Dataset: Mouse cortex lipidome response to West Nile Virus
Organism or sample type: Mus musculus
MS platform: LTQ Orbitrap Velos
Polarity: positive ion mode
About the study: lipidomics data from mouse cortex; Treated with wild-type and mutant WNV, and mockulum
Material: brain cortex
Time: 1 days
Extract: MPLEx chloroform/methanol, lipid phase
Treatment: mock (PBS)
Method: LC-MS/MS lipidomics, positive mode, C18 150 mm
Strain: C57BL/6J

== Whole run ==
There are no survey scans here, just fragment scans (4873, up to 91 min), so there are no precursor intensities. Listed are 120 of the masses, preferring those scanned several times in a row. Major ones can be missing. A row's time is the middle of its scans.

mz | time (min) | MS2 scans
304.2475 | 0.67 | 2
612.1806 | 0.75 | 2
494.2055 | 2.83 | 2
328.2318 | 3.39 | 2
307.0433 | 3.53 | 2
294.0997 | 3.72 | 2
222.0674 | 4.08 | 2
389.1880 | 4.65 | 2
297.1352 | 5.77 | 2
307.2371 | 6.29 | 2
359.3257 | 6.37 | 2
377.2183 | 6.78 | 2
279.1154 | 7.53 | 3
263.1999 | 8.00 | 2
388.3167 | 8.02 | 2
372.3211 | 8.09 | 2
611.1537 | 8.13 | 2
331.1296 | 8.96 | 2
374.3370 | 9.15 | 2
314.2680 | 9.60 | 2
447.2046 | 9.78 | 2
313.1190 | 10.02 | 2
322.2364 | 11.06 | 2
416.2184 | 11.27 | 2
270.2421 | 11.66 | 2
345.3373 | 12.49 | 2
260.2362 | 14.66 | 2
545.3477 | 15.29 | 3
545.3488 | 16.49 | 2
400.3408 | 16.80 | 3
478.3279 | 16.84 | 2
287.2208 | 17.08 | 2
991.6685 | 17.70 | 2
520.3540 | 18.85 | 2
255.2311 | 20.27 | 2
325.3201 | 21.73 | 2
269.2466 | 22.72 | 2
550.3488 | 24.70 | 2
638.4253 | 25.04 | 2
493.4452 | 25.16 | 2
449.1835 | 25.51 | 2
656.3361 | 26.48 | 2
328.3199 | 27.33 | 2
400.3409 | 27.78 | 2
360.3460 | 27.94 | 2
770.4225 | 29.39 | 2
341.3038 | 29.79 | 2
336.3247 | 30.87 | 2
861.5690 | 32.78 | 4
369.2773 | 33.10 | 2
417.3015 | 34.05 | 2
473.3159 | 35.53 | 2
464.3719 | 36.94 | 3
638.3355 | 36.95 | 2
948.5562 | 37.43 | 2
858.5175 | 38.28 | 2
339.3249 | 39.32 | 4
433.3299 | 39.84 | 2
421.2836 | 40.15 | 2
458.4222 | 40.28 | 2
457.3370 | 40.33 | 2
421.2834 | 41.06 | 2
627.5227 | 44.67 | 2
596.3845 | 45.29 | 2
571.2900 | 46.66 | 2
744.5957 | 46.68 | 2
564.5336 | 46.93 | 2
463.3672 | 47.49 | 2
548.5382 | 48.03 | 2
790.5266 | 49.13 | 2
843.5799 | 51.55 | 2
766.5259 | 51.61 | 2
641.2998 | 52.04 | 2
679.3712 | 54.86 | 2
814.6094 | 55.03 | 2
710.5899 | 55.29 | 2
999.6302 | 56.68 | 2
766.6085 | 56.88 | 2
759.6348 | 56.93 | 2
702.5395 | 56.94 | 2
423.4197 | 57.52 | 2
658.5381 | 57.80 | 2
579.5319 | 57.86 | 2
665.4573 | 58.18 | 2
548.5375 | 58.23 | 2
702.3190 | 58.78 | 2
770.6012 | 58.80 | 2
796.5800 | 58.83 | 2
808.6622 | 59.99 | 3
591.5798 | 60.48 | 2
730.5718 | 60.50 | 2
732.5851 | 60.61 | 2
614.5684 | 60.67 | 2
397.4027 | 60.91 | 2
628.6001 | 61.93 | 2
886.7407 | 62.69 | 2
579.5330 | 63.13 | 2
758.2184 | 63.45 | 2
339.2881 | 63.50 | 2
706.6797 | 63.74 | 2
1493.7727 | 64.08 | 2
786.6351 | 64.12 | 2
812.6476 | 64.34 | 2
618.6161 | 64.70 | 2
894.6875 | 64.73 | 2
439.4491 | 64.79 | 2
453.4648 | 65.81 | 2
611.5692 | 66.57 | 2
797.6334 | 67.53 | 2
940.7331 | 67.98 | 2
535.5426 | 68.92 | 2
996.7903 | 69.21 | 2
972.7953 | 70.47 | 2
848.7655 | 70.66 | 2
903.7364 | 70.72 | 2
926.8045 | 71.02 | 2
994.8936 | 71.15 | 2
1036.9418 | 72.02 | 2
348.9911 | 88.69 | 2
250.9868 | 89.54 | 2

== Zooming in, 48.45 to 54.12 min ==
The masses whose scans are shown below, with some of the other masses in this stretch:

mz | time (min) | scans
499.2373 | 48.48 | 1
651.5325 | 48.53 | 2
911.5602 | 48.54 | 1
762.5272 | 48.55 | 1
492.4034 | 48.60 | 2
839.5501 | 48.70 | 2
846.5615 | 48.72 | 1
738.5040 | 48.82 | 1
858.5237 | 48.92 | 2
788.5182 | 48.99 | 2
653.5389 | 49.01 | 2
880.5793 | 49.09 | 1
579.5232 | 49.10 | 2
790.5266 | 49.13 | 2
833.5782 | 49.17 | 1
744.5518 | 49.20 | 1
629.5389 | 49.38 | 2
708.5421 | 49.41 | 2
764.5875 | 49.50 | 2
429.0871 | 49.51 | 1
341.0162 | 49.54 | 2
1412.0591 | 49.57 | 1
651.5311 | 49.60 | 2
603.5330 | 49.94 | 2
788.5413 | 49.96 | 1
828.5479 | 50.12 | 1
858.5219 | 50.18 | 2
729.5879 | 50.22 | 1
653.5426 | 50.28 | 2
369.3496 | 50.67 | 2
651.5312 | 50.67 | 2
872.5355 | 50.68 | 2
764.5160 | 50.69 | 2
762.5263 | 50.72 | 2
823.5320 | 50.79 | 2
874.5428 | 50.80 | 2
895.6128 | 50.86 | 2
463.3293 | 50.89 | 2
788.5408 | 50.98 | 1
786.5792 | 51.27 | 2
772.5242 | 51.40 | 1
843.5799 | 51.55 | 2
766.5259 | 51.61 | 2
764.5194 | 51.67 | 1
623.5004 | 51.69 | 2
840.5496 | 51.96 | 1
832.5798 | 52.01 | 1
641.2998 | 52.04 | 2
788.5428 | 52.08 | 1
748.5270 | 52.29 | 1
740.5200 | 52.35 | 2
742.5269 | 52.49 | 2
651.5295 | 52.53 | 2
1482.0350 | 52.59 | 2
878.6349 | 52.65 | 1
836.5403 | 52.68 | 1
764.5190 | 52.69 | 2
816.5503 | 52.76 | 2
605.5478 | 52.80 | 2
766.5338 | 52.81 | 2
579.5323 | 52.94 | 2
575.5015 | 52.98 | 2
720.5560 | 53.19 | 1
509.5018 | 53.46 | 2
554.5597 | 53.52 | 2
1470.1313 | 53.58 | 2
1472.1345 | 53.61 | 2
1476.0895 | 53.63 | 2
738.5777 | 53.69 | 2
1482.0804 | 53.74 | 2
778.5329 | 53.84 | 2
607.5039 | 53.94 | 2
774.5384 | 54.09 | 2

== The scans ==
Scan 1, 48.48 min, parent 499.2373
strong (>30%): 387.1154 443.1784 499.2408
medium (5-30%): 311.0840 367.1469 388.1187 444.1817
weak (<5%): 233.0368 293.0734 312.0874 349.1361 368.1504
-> Ion formula probably C32H36O3P+. Estimated probability 0.73.
Peak formulas, by exact mass:
  499.2408 = precursor
  443.1784 = C28H28O3P+ (loss of C4H8)
  387.1154 = C24H20O3P+ (loss of C8H16)
  311.0840 = C18H16O3P+ (loss of C14H20)

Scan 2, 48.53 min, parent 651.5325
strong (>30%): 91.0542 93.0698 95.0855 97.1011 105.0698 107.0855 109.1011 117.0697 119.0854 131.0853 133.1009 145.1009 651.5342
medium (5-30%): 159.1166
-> Ion formula C43H71O4+; adduct and structure open. Estimated probability 0.97. Class: Glycerolipids.
Peak formulas, by exact mass:
  651.5342 = precursor
  159.1166 = C12H15+
  145.1009 = C11H13+
  133.1009 = C10H13+
  131.0853 = C10H11+
  119.0854 = C9H11+
  117.0697 = C9H9+
  109.1011 = C8H13+
  107.0855 = C8H11+
  105.0698 = C8H9+
  97.1011 = C7H13+
  95.0855 = C7H11+
  93.0698 = C7H9+
  91.0542 = C7H7+

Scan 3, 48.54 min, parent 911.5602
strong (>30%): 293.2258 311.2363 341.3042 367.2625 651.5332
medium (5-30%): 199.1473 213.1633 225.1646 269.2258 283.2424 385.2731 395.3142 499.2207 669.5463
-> Likely formula C49H83O13P ([M+H]+, ion C49H84O13P+). Estimated probability 0.92. Class: Glycerophospholipids.
Peak formulas, by exact mass:
  669.5463 = C43H73O5+
  395.3142 = C24H43O4+
  385.2731 = C25H37O3+
  367.2625 = C25H35O2+
  341.3042 = C21H41O3+
  311.2363 = C22H31O+
  293.2258 = C22H29+
  283.2424 = C21H31+
  269.2258 = C20H29+
  225.1646 = C17H21+
  213.1633 = C16H21+
  199.1473 = C15H19+

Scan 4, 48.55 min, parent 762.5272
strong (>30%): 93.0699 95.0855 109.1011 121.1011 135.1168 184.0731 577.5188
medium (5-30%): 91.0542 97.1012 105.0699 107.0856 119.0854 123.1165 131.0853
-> PS 34:1, C40H76NO10P, [M+H]+; phosphatidylserine by its class-specific fragments.
Peak formulas, by exact mass:
  577.5188 = C37H69O4+ (loss of C3H8NO6P)
  135.1168 = C10H15+
  131.0853 = C10H11+
  123.1165 = C9H15+
  121.1011 = C9H13+
  119.0854 = C9H11+
  109.1011 = C8H13+
  107.0856 = C8H11+
  105.0699 = C8H9+
  97.1012 = C7H13+
  95.0855 = C7H11+
  93.0699 = C7H9+
  91.0542 = C7H7+

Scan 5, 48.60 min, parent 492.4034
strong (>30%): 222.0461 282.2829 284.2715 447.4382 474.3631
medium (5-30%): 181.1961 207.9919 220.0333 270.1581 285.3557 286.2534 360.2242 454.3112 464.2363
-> Ion formula probably C30H54NO4+.

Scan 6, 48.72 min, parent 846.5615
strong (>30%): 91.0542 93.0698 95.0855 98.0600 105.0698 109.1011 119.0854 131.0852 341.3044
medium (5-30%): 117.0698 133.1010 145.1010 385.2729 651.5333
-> Low-mass fragments fit 145.1010 C11H13+, 133.1010 C10H13+, 131.0852 C10H11+, 119.0854 C9H11+, 117.0698 C9H9+, 109.1011 C8H13+, 105.0698 C8H9+, 98.0600 C5H8NO+, 95.0855 C7H11+, 93.0698 C7H9+, 91.0542 C7H7+. Formula: undetermined. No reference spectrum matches.

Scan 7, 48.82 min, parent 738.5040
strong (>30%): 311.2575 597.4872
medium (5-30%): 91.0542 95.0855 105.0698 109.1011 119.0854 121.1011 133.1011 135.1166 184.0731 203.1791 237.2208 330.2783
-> Ion formula C41H73NO8P+; adduct and structure open. Estimated probability 1.00. Class: Glycerophospholipids.
Peak formulas, by exact mass:
  597.4872 = C39H65O4+ (loss of C2H8NO4P)
  330.2783 = C22H36NO+
  311.2575 = C19H35O3+
  237.2208 = C16H29O+
  203.1791 = C15H23+
  184.0731 = C5H15NO4P+
  135.1166 = C10H15+
  133.1011 = C10H13+
  121.1011 = C9H13+
  119.0854 = C9H11+
  109.1011 = C8H13+
  105.0698 = C8H9+
  95.0855 = C7H11+
  91.0542 = C7H7+

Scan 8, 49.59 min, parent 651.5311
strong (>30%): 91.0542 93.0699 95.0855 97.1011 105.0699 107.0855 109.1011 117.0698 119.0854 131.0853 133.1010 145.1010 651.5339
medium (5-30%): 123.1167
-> Ion formula C43H71O4+; adduct and structure open. Estimated probability 0.97. Class: Glycerolipids.
Peak formulas, by exact mass:
  651.5339 = precursor
  145.1010 = C11H13+
  133.1010 = C10H13+
  131.0853 = C10H11+
  123.1167 = C9H15+
  119.0854 = C9H11+
  117.0698 = C9H9+
  109.1011 = C8H13+
  107.0855 = C8H11+
  105.0699 = C8H9+
  97.1011 = C7H13+
  95.0855 = C7H11+
  93.0699 = C7H9+
  91.0542 = C7H7+

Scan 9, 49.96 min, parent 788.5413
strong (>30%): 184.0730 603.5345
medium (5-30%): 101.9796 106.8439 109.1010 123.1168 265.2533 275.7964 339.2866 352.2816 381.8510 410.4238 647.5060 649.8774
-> PS 36:2, C42H78NO10P, [M+H]+; phosphatidylserine by its class-specific fragments.
Peak formulas, by exact mass:
  603.5345 = C39H71O4+ (loss of C3H8NO6P)
  265.2533 = C18H33O+
  123.1168 = C9H15+
  109.1010 = C8H13+

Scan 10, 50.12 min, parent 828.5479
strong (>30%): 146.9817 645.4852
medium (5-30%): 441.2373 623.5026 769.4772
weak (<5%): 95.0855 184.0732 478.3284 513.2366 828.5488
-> Likely formula C46H80NO8P ([M+Na]+, ion C46H80NNaO8P+). Estimated probability 0.98. Class: Glycerophospholipids.
Peak formulas, by exact mass:
  828.5488 = precursor
  769.4772 = C43H71NaO8P+ (loss of C3H9N)
  441.2373 = C21H39NaO6P+
  146.9817 = C2H5NaO4P+

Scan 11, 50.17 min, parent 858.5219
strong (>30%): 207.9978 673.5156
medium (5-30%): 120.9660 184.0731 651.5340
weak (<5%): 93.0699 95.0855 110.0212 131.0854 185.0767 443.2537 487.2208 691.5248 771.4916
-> Likely formula C46H78NO10P ([M+Na]+, ion C46H78NNaO10P+). Estimated probability 0.98. Class: Glycerophospholipids.
Peak formulas, by exact mass:
  207.9978 = C3H8NNaO6P+
  110.0212 = C3H5NNaO2+

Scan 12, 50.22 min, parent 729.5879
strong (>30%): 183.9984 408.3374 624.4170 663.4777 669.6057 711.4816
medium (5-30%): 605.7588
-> Ion formula probably C41H82N2O6P+. This scan alone may not settle the call.

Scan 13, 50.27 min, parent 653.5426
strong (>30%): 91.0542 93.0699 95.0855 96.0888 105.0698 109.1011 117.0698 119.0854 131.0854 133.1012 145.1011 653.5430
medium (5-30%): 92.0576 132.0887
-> Low-mass fragments fit 145.1011 C11H13+, 133.1012 C10H13+, 131.0854 C10H11+, 119.0854 C9H11+, 117.0698 C9H9+, 109.1011 C8H13+, 105.0698 C8H9+, 95.0855 C7H11+, 93.0699 C7H9+, 91.0542 C7H7+. Ranked ion formulas (unconfirmed): C38H73N2O6+, score 0.09. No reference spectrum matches.

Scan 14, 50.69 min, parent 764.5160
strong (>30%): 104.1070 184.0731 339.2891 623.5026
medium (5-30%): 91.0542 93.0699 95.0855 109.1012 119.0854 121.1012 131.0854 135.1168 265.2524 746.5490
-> Ion formula C43H75NO8P+; adduct and structure open. Estimated probability 0.98. Class: Glycerophospholipids.
Peak formulas, by exact mass:
  623.5026 = C41H67O4+ (loss of C2H8NO4P)
  339.2891 = C21H39O3+
  265.2524 = C18H33O+
  184.0731 = C5H15NO4P+
  135.1168 = C10H15+
  131.0854 = C10H11+
  121.1012 = C9H13+
  119.0854 = C9H11+
  109.1012 = C8H13+
  104.1070 = C5H14NO+
  95.0855 = C7H11+
  93.0699 = C7H9+
  91.0542 = C7H7+

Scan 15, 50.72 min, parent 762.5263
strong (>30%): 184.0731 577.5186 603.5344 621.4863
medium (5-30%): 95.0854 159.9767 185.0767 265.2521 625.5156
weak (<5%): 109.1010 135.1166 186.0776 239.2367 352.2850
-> Lipid: PS 34:1 (C40H76NO10P, [M+H]+).
Peak formulas, by exact mass:
  625.5156 = C34H74O7P+ (loss of C6H3NO3)
  621.4863 = C34H70O7P+ (loss of C6H7NO3)
  603.5344 = C39H71O4+ (loss of CH6NO6P)
  577.5186 = C37H69O4+ (loss of C3H8NO6P)
  265.2521 = C18H33O+
  135.1166 = C10H15+
  95.0854 = C7H11+

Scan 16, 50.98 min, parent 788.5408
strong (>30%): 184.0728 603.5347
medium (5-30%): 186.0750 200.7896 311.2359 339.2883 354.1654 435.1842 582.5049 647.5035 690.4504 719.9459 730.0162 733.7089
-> Level 3: PS 36:2 | C42H78NO10P | [M+H]+.
Peak formulas, by exact mass:
  690.4504 = C39H65NO7P+
  603.5347 = C39H71O4+ (loss of C3H8NO6P)
  339.2883 = C21H39O3+
  311.2359 = C22H31O+

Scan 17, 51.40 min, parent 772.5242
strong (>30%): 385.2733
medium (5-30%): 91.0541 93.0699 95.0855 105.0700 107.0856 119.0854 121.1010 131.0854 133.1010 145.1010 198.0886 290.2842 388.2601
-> Likely formula C45H74NO7P ([M+H]+, ion C45H75NO7P+). Estimated probability 0.95. Class: Glycerophospholipids.
Peak formulas, by exact mass:
  388.2601 = C20H39NO4P+
  385.2733 = C25H37O3+
  290.2842 = C20H36N+
  198.0886 = C6H17NO4P+
  145.1010 = C11H13+
  133.1010 = C10H13+
  131.0854 = C10H11+
  121.1010 = C9H13+
  119.0854 = C9H11+
  107.0856 = C8H11+
  105.0700 = C8H9+
  95.0855 = C7H11+
  93.0699 = C7H9+
  91.0541 = C7H7+

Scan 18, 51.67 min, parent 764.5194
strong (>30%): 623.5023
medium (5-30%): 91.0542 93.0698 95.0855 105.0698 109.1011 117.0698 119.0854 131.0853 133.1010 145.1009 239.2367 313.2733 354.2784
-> phosphatidylethanolamine; PE 38:6; C43H74NO8P; [M+H]+.
Peak formulas, by exact mass:
  623.5023 = C41H67O4+ (loss of C2H8NO4P)
  354.2784 = C24H36NO+
  313.2733 = C19H37O3+
  239.2367 = C16H31O+
  145.1009 = C11H13+
  133.1010 = C10H13+
  131.0853 = C10H11+
  119.0854 = C9H11+
  117.0698 = C9H9+
  109.1011 = C8H13+
  105.0698 = C8H9+
  95.0855 = C7H11+
  93.0698 = C7H9+
  91.0542 = C7H7+

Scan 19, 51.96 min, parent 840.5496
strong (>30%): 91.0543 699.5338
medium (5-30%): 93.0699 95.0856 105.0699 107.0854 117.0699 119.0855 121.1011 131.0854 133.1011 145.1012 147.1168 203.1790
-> [M+H]+ of PE 44:10, C49H78NO8P (rule-based lipid annotation).
Peak formulas, by exact mass:
  699.5338 = C47H71O4+ (loss of C2H8NO4P)
  203.1790 = C15H23+
  147.1168 = C11H15+
  145.1012 = C11H13+
  133.1011 = C10H13+
  131.0854 = C10H11+
  121.1011 = C9H13+
  119.0855 = C9H11+
  117.0699 = C9H9+
  107.0854 = C8H11+
  105.0699 = C8H9+
  95.0856 = C7H11+
  93.0699 = C7H9+
  91.0543 = C7H7+

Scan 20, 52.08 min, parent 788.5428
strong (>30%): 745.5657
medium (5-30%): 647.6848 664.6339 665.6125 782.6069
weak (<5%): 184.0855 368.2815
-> Ion formula probably C42H79NO10P+. This scan alone may not settle the call.

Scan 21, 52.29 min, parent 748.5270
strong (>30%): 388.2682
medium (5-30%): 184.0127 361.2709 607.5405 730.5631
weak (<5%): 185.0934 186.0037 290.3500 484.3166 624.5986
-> Ranked ion formulas (unconfirmed): C41H75NNaO9+, score 0.16. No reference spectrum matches.

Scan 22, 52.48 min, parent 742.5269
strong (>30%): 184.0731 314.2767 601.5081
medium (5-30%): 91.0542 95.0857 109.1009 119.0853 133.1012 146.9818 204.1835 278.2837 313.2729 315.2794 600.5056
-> Neutral losses: C2H8NO4P to 601.5081. Low-mass fragments fit 133.1012 C10H13+, 119.0853 C9H11+, 109.1009 C8H13+, 95.0857 C7H11+, 91.0542 C7H7+. Formula: undetermined. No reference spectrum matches.

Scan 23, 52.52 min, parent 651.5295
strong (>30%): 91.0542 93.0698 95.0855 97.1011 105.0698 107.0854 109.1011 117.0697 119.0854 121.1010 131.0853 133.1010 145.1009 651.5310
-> Likely formula C43H72O5 ([M+H-H2O]+, ion C43H71O4+). Estimated probability 0.94. Class: Glycerolipids.
Peak formulas, by exact mass:
  651.5310 = precursor
  145.1009 = C11H13+
  133.1010 = C10H13+
  131.0853 = C10H11+
  121.1010 = C9H13+
  119.0854 = C9H11+
  117.0697 = C9H9+
  109.1011 = C8H13+
  107.0854 = C8H11+
  105.0698 = C8H9+
  97.1011 = C7H13+
  95.0855 = C7H11+
  93.0698 = C7H9+
  91.0542 = C7H7+

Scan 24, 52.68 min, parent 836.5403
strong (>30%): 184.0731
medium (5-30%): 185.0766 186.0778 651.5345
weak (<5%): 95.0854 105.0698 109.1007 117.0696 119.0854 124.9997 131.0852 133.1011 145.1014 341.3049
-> Likely formula C46H78NO10P ([M+H]+, ion C46H79NO10P+). Estimated probability 0.99. Class: Glycerophospholipids.
Peak formulas, by exact mass:
  184.0731 = C5H15NO4P+

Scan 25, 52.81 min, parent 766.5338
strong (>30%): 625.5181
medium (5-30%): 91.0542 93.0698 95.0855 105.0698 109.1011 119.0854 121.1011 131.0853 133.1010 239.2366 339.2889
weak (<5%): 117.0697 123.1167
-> Level 3: PE 38:5 | C43H76NO8P | [M+H]+.
Peak formulas, by exact mass:
  625.5181 = C41H69O4+ (loss of C2H8NO4P)
  339.2889 = C21H39O3+
  239.2366 = C16H31O+
  133.1010 = C10H13+
  131.0853 = C10H11+
  123.1167 = C9H15+
  121.1011 = C9H13+
  119.0854 = C9H11+
  117.0697 = C9H9+
  109.1011 = C8H13+
  105.0698 = C8H9+
  95.0855 = C7H11+
  93.0698 = C7H9+
  91.0542 = C7H7+

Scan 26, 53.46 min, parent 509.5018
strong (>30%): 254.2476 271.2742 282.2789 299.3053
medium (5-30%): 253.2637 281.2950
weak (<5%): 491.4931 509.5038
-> Ion formula C32H65N2O2+; adduct and structure open. Estimated probability 1.00. Class: Fatty Acyls.
Peak formulas, by exact mass:
  509.5038 = precursor
  299.3053 = C18H39N2O+
  282.2789 = C18H36NO+
  281.2950 = C18H37N2+
  271.2742 = C16H35N2O+
  254.2476 = C16H32NO+
  253.2637 = C16H33N2+

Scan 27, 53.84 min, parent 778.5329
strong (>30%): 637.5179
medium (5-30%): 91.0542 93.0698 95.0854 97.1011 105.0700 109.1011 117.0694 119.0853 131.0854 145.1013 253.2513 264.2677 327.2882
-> PE 39:6, C44H76NO8P, [M+H]+; phosphatidylethanolamine by its class-specific fragments.
Peak formulas, by exact mass:
  637.5179 = C42H69O4+ (loss of C2H8NO4P)
  327.2882 = C20H39O3+
  264.2677 = C18H34N+
  253.2513 = C17H33O+
  145.1013 = C11H13+
  131.0854 = C10H11+
  119.0853 = C9H11+
  117.0694 = C9H9+
  109.1011 = C8H13+
  105.0700 = C8H9+
  97.1011 = C7H13+
  95.0854 = C7H11+
  93.0698 = C7H9+
  91.0542 = C7H7+

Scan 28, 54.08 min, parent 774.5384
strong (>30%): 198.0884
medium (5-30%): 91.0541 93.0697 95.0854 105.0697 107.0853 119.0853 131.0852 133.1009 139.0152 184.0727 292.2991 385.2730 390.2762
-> Ion formula C45H77NO7P+; adduct and structure open. Estimated probability 0.91. Class: Glycerophospholipids.
Peak formulas, by exact mass:
  390.2762 = C20H41NO4P+
  385.2730 = C25H37O3+
  292.2991 = C20H38N+
  198.0884 = C6H17NO4P+
  184.0727 = C5H15NO4P+
  139.0152 = C3H8O4P+
  133.1009 = C10H13+
  131.0852 = C10H11+
  119.0853 = C9H11+
  107.0853 = C8H11+
  105.0697 = C8H9+
  95.0854 = C7H11+
  93.0697 = C7H9+
  91.0541 = C7H7+

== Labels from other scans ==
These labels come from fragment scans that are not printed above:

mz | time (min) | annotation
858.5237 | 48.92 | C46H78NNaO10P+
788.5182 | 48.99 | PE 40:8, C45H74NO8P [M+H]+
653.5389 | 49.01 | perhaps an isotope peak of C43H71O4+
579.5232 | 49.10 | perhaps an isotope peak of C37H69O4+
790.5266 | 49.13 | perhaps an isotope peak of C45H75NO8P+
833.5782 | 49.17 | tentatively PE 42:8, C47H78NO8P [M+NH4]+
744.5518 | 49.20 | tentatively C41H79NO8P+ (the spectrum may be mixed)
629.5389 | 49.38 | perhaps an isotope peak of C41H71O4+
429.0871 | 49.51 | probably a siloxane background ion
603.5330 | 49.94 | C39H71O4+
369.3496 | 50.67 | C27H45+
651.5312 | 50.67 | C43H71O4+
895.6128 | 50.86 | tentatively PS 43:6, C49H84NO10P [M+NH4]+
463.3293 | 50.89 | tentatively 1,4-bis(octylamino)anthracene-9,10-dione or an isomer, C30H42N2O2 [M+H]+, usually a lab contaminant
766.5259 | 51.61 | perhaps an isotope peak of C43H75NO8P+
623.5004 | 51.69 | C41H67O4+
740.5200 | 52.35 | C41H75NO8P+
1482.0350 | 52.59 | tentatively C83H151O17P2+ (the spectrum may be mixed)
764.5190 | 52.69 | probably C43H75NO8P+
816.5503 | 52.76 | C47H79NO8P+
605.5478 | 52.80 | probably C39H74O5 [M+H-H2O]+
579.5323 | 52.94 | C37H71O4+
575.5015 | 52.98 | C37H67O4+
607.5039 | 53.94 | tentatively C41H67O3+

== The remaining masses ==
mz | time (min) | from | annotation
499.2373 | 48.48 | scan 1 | tentatively C32H36O3P+
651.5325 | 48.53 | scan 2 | C43H71O4+
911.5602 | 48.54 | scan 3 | probably C49H83O13P [M+H]+
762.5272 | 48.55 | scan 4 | PS 34:1, C40H76NO10P [M+H]+
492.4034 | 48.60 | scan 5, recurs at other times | tentatively C30H54NO4+ (perhaps background, or a peak's tail)
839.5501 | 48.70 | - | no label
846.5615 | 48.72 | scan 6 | no label
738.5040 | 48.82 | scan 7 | C41H73NO8P+
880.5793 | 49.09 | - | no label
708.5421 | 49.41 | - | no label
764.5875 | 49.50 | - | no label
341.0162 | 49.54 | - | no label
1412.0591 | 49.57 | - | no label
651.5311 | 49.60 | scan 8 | C43H71O4+
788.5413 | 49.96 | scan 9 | PS 36:2, C42H78NO10P [M+H]+
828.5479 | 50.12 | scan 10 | probably C46H80NO8P [M+Na]+
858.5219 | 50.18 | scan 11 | probably C46H78NO10P [M+Na]+
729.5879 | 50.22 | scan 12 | tentatively C41H82N2O6P+
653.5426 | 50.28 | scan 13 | no label
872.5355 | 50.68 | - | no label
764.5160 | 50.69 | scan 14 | C43H75NO8P+
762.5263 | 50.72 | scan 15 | PS 34:1, C40H76NO10P [M+H]+
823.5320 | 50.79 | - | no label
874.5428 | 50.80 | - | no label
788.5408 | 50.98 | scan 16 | PS 36:2, C42H78NO10P [M+H]+
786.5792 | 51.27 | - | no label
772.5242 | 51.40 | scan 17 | probably C45H74NO7P [M+H]+
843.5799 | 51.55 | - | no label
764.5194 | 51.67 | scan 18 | PE 38:6, C43H74NO8P [M+H]+
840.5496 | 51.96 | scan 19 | PE 44:10, C49H78NO8P [M+H]+
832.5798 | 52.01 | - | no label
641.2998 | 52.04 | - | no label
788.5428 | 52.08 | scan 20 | tentatively C42H79NO10P+
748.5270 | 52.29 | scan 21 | no label
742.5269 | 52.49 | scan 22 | no label
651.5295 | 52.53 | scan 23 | probably C43H72O5 [M+H-H2O]+
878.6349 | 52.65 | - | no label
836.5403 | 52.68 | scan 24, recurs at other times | probably C46H78NO10P [M+H]+ (perhaps background, or a peak's tail)
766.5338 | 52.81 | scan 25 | PE 38:5, C43H76NO8P [M+H]+
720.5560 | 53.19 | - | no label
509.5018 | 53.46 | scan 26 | C32H65N2O2+
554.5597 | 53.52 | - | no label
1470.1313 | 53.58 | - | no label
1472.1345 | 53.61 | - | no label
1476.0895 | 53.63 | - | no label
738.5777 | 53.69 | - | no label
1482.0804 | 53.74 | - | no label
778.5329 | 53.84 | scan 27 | PE 39:6, C44H76NO8P [M+H]+
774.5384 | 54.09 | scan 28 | C45H77NO7P+